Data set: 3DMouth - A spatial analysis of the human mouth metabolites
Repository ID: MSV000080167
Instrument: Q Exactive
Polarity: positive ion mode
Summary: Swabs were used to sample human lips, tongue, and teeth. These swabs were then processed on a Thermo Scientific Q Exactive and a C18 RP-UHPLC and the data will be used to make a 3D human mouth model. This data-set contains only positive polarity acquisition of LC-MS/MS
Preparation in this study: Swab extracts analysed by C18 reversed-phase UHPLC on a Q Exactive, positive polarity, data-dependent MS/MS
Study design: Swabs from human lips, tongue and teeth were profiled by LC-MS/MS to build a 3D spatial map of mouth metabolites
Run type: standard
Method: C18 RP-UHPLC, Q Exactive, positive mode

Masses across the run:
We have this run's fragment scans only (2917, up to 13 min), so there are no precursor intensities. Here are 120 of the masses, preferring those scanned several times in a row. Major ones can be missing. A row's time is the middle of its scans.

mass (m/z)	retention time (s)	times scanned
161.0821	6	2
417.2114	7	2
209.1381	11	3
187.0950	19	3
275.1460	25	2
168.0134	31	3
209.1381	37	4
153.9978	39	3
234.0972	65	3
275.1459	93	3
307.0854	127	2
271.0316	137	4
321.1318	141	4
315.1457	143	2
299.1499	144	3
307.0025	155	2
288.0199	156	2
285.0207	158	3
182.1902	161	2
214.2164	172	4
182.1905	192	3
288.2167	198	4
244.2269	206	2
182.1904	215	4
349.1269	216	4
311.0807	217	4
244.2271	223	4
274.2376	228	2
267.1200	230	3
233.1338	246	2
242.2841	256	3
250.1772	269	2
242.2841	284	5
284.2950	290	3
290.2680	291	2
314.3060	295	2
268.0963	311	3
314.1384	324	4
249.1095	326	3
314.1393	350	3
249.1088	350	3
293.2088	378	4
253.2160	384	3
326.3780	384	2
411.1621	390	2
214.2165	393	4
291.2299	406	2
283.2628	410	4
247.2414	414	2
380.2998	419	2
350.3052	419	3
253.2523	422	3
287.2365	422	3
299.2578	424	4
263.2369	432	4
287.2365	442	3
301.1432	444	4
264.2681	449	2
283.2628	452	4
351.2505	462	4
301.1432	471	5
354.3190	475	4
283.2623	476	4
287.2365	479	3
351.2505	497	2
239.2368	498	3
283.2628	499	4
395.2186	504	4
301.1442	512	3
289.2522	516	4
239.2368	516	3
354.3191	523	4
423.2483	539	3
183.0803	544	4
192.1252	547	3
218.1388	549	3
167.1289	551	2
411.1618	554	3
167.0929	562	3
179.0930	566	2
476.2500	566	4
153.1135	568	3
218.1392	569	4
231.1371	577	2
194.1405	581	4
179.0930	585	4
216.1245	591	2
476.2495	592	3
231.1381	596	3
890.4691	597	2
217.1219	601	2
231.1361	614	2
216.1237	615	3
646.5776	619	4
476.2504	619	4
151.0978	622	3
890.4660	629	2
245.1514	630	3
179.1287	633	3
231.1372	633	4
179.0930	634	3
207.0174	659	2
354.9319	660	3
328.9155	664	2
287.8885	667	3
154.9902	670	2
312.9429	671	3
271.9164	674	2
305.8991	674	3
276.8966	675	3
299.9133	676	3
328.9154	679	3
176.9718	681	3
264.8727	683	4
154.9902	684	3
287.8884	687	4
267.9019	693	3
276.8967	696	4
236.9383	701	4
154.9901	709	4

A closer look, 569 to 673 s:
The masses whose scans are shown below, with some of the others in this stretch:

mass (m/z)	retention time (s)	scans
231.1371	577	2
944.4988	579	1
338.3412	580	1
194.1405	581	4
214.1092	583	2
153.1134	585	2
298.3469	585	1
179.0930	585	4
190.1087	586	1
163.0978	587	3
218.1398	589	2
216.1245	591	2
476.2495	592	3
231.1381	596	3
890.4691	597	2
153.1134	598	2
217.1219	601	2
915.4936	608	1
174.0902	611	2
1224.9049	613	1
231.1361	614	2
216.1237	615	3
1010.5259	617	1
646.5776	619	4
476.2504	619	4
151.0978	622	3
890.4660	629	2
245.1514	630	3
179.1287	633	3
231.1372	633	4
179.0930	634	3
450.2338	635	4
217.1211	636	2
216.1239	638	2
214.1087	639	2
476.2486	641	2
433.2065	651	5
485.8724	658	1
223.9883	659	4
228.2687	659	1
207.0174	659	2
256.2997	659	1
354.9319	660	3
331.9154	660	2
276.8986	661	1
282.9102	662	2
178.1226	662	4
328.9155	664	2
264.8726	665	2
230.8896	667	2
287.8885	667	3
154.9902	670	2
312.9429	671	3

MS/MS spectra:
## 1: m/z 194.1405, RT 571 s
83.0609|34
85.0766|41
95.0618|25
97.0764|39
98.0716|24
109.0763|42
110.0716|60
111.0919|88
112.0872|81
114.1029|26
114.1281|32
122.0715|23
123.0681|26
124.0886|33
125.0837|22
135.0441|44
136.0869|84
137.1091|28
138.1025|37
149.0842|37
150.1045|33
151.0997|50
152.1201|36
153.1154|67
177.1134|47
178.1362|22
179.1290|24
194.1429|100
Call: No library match. Formula candidates: C9H16N5+ 0.10. Mass differences fit NH3 to 177.1134. By mass alone: 114.1281 C7H16N+, 111.0919 C6H11N2+, 109.0763 C6H9N2+, 97.0764 C5H9N2+, 95.0618 C5H7N2+, 85.0766 C4H9N2+, 83.0609 C4H7N2+.

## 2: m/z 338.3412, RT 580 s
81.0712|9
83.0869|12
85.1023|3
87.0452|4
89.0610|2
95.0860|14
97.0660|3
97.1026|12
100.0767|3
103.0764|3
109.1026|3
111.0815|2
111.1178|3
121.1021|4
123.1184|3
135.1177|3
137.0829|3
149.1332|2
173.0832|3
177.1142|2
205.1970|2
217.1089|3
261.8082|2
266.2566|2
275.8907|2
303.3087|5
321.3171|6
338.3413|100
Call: Ion formula C22H44NO+; adduct and structure open. (p = 1.00).
Fragment ions: 81.0712: C6H9+; 83.0869: C6H11+; 85.1023: C6H13+; 95.0860: C7H11+; 97.0660: C6H9O+; 97.1026: C7H13+; 100.0767: C5H10NO+; 109.1026: C8H13+; 111.0815: C7H11O+; 111.1178: C8H15+; 121.1021: C9H13+; 123.1184: C9H15+; 135.1177: C10H15+; 149.1332: C11H17+; 321.3171: C22H41O+; 338.3413: precursor

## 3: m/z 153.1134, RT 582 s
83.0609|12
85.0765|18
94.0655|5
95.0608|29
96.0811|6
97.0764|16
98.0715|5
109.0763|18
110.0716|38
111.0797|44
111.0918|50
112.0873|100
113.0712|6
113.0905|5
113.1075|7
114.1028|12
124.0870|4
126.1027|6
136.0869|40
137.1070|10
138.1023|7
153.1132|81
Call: Ion formula C7H13N4+; adduct and structure open. (p = 1.00).
Fragment ions: 83.0609: C4H7N2+; 85.0765: C4H9N2+; 94.0655: C6H8N+; 95.0608: C5H7N2+; 96.0811: C6H10N+; 97.0764: C5H9N2+; 98.0715: C4H8N3+; 109.0763: C6H9N2+; 110.0716: C5H8N3+; 111.0918: C6H11N2+; 112.0873: C5H10N3+; 113.1075: C6H13N2+; 114.1028: C5H12N3+; 124.0870: C6H10N3+; 126.1027: C6H12N3+; 136.0869: C7H10N3+; 153.1132: precursor

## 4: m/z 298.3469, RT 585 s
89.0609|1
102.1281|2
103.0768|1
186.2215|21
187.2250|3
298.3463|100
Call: Ion formula C20H44N+; adduct and structure open. (p = 0.97).
Fragment ions: 102.1281: C6H16N+; 186.2215: C12H28N+; 298.3463: precursor

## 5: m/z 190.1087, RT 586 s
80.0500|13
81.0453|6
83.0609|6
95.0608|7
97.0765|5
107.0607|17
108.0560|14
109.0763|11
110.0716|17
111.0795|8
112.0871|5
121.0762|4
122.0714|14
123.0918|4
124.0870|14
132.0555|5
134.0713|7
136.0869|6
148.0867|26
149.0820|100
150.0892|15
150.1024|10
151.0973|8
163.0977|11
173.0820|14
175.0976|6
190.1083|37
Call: Ion formula C9H12N5+; adduct and structure open. (p = 0.97).
Fragment ions: 80.0500: C5H6N+; 81.0453: C4H5N2+; 83.0609: C4H7N2+; 95.0608: C5H7N2+; 97.0765: C5H9N2+; 107.0607: C6H7N2+; 108.0560: C5H6N3+; 109.0763: C6H9N2+; 110.0716: C5H8N3+; 112.0871: C5H10N3+; 121.0762: C7H9N2+; 122.0714: C6H8N3+; 123.0918: C7H11N2+; 124.0870: C6H10N3+; 132.0555: C7H6N3+; 134.0713: C7H8N3+; 136.0869: C7H10N3+; 148.0867: C8H10N3+; 149.0820: C7H9N4+; 150.1024: C8H12N3+; 151.0973: C7H11N4+; 163.0977: C8H11N4+; 173.0820: C9H9N4+; 190.1083: precursor

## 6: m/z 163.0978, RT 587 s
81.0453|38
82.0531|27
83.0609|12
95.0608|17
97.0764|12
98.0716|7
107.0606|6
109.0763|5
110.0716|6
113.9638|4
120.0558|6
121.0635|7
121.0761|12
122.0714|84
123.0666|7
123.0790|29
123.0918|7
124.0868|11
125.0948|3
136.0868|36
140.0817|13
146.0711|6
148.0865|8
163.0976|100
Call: Ion formula C8H11N4+; adduct and structure open. (p = 1.00).
Fragment ions: 81.0453: C4H5N2+; 83.0609: C4H7N2+; 95.0608: C5H7N2+; 97.0764: C5H9N2+; 98.0716: C4H8N3+; 107.0606: C6H7N2+; 109.0763: C6H9N2+; 110.0716: C5H8N3+; 120.0558: C6H6N3+; 121.0761: C7H9N2+; 122.0714: C6H8N3+; 123.0666: C5H7N4+; 123.0790: C6H9N3+•; 123.0918: C7H11N2+; 124.0868: C6H10N3+; 136.0868: C7H10N3+; 146.0711: C8H8N3+; 163.0976: precursor

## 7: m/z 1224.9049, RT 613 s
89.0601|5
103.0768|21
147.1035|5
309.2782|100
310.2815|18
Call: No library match. No formula scored well. By mass alone: 103.0768 C5H11O2+, 89.0601 C4H9O2+.

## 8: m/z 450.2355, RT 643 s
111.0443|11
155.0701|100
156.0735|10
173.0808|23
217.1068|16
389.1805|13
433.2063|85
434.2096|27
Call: [M+NH4]+ of C20H32O10, probably 1,4,7,14,17,20-hexaoxacyclohexacosane-8,13,21,26-tetrone, O=C1CCCCC(=O)OCCOCCOC(=O)CCCCC(=O)OCCOCCO1. (p = 0.74).
Fragment ions: 111.0443: C6H7O2+; 155.0701: C8H11O3+; 173.0808: C8H13O4+; 217.1068: C10H17O5+; 389.1805: C18H29O9+; 433.2063: C20H33O10+
Possible structures for C20H32O10 [M+NH4]+ (probability): 1,4,7,14,17,20-hexaoxacyclohexacosane-8,13,21,26-tetrone, O=C1CCCCC(=O)OCCOCCOC(=O)CCCCC(=O)OCCOCCO1 (74%); none of these (26%)

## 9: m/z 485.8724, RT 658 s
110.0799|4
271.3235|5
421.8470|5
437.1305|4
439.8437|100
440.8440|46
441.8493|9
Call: Likely inorganic or metal-containing ion. (p = 0.80)

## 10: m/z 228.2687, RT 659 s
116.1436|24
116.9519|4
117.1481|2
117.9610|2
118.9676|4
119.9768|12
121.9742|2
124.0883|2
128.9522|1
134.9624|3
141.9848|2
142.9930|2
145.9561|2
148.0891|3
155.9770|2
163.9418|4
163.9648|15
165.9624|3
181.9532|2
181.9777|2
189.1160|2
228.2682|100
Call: Tentative composition C15H34N+. This scan alone may not settle the call.

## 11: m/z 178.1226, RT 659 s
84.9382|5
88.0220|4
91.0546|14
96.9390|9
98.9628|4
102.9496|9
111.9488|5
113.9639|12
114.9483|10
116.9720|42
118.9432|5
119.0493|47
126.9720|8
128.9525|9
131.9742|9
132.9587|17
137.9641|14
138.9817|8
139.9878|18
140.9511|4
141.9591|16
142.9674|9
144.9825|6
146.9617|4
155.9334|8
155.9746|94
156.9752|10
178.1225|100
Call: Tentative composition C11H16NO+. Some main peaks are unassigned, so the spectrum may be mixed.

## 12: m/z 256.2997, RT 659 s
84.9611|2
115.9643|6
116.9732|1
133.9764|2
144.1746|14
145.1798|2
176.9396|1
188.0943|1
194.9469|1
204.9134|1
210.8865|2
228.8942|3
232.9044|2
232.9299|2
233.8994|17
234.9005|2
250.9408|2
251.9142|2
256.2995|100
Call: Ion formula C17H38N+; adduct and structure open. This scan alone may not settle the call.

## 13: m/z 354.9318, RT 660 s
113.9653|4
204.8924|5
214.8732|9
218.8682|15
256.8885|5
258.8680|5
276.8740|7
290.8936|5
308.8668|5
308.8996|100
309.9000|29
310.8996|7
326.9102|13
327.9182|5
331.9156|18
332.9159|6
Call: Likely inorganic or metal-containing ion. (p = 0.80)

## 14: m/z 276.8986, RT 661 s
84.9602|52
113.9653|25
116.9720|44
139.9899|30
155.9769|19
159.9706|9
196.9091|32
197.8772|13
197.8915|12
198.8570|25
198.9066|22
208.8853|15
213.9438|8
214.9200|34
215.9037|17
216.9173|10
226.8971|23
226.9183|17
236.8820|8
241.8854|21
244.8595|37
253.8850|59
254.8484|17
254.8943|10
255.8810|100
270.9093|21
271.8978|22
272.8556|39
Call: Likely inorganic or metal-containing ion. This scan alone may not settle the call. (p = 0.63)

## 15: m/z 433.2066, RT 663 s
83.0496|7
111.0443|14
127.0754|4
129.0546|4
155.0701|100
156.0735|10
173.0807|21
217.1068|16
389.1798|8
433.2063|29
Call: Tentatively 1,4,7,14,17,20-hexaoxacyclohexacosane-8,13,21,26-tetrone, O=C1CCCCC(=O)OCCOCCOC(=O)CCCCC(=O)OCCOCCO1 (C20H32O10, [M+H]+). (p = 0.67). Likely class: Carboxylic acids and derivatives.
Fragment ions: 83.0496: C5H7O+; 111.0443: C6H7O2+; 127.0754: C7H11O2+; 129.0546: C6H9O3+; 155.0701: C8H11O3+; 173.0807: C8H13O4+; 217.1068: C10H17O5+; 389.1798: C18H29O9+; 433.2063: precursor
Possible structures for C20H32O10 [M+H]+ (probability): 1,4,7,14,17,20-hexaoxacyclohexacosane-8,13,21,26-tetrone, O=C1CCCCC(=O)OCCOCCOC(=O)CCCCC(=O)OCCOCCO1 (67%); none of these (33%)

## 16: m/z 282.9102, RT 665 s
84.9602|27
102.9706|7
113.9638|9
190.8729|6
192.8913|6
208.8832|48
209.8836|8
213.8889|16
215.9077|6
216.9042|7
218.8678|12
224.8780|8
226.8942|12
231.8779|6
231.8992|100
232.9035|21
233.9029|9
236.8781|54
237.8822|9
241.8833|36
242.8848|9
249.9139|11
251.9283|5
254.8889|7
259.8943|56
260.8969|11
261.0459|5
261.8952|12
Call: Likely inorganic or metal-containing ion. (p = 0.80)

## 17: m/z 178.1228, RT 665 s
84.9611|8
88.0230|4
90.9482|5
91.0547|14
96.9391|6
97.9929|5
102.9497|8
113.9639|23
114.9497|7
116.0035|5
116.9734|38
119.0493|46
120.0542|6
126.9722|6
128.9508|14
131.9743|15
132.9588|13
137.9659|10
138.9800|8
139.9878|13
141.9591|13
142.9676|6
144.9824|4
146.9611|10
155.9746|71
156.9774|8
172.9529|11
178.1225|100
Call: Tentative composition C11H16NO+. Some main peaks are unassigned, so the spectrum may be mixed.

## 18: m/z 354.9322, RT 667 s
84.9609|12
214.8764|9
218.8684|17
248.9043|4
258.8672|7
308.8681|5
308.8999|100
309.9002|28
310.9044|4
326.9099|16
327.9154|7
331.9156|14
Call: Likely inorganic or metal-containing ion. (p = 0.80)

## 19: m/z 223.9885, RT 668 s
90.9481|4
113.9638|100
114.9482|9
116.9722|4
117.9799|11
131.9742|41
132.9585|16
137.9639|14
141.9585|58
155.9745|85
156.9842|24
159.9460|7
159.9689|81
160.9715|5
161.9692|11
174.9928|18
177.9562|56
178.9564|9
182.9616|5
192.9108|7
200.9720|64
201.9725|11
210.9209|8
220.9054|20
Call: Likely inorganic or metal-containing ion. (p = 0.80)

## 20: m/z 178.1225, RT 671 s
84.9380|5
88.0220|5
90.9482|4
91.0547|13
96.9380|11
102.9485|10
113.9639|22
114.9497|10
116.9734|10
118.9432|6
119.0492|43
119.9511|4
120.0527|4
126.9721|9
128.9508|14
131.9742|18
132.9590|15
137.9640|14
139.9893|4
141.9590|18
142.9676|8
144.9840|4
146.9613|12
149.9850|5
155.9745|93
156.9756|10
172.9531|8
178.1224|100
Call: Tentative composition C11H16NO+. Some main peaks are unassigned, so the spectrum may be mixed.

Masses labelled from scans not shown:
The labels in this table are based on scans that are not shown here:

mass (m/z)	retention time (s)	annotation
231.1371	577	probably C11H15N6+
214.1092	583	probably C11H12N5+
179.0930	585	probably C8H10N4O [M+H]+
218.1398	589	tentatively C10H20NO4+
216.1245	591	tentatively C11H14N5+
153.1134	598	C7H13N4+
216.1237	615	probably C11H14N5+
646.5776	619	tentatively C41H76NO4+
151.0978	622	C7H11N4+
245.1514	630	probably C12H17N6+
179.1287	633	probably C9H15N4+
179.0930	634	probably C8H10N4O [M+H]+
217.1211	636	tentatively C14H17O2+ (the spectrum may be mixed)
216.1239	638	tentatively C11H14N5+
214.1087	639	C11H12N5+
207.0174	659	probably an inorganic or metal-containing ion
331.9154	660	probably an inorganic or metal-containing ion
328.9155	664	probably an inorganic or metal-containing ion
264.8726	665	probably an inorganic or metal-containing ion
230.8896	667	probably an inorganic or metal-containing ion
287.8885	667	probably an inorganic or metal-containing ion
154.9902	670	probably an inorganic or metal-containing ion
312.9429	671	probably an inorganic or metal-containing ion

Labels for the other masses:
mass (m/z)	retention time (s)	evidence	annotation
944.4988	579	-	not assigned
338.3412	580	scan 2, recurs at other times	C22H44NO+ (perhaps background, or a peak's tail)
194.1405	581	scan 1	not assigned
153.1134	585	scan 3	C7H13N4+
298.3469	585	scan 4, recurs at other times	C20H44N+ (perhaps background, or a peak's tail)
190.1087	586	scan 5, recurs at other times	C9H12N5+ (perhaps background, or a peak's tail)
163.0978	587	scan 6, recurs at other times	C8H11N4+ (perhaps background, or a peak's tail)
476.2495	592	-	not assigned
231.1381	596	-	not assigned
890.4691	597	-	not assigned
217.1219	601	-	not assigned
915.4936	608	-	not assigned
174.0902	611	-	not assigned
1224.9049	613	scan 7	not assigned
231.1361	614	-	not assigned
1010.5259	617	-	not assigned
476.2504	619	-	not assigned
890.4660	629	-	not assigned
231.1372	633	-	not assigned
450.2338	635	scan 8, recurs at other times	likely 1,4,7,14,17,20-hexaoxacyclohexacosane-8,13,21,26-tetrone, C20H32O10 [M+NH4]+, usually a lab contaminant (perhaps background, or a peak's tail)
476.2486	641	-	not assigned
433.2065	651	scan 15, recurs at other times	tentatively 1,4,7,14,17,20-hexaoxacyclohexacosane-8,13,21,26-tetrone, C20H32O10 [M+H]+, usually a lab contaminant (perhaps background, or a peak's tail)
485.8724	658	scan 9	probably an inorganic or metal-containing ion
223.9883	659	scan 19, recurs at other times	probably an inorganic or metal-containing ion (perhaps background, or a peak's tail)
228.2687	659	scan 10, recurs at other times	tentatively C15H34N+ (perhaps background, or a peak's tail)
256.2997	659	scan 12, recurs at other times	probably C17H38N+ (perhaps background, or a peak's tail)
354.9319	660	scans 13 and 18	probably an inorganic or metal-containing ion
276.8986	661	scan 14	probably an inorganic or metal-containing ion
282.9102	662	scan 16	probably an inorganic or metal-containing ion
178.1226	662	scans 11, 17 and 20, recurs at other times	tentatively C11H16NO+ (the spectrum may be mixed) (perhaps background, or a peak's tail)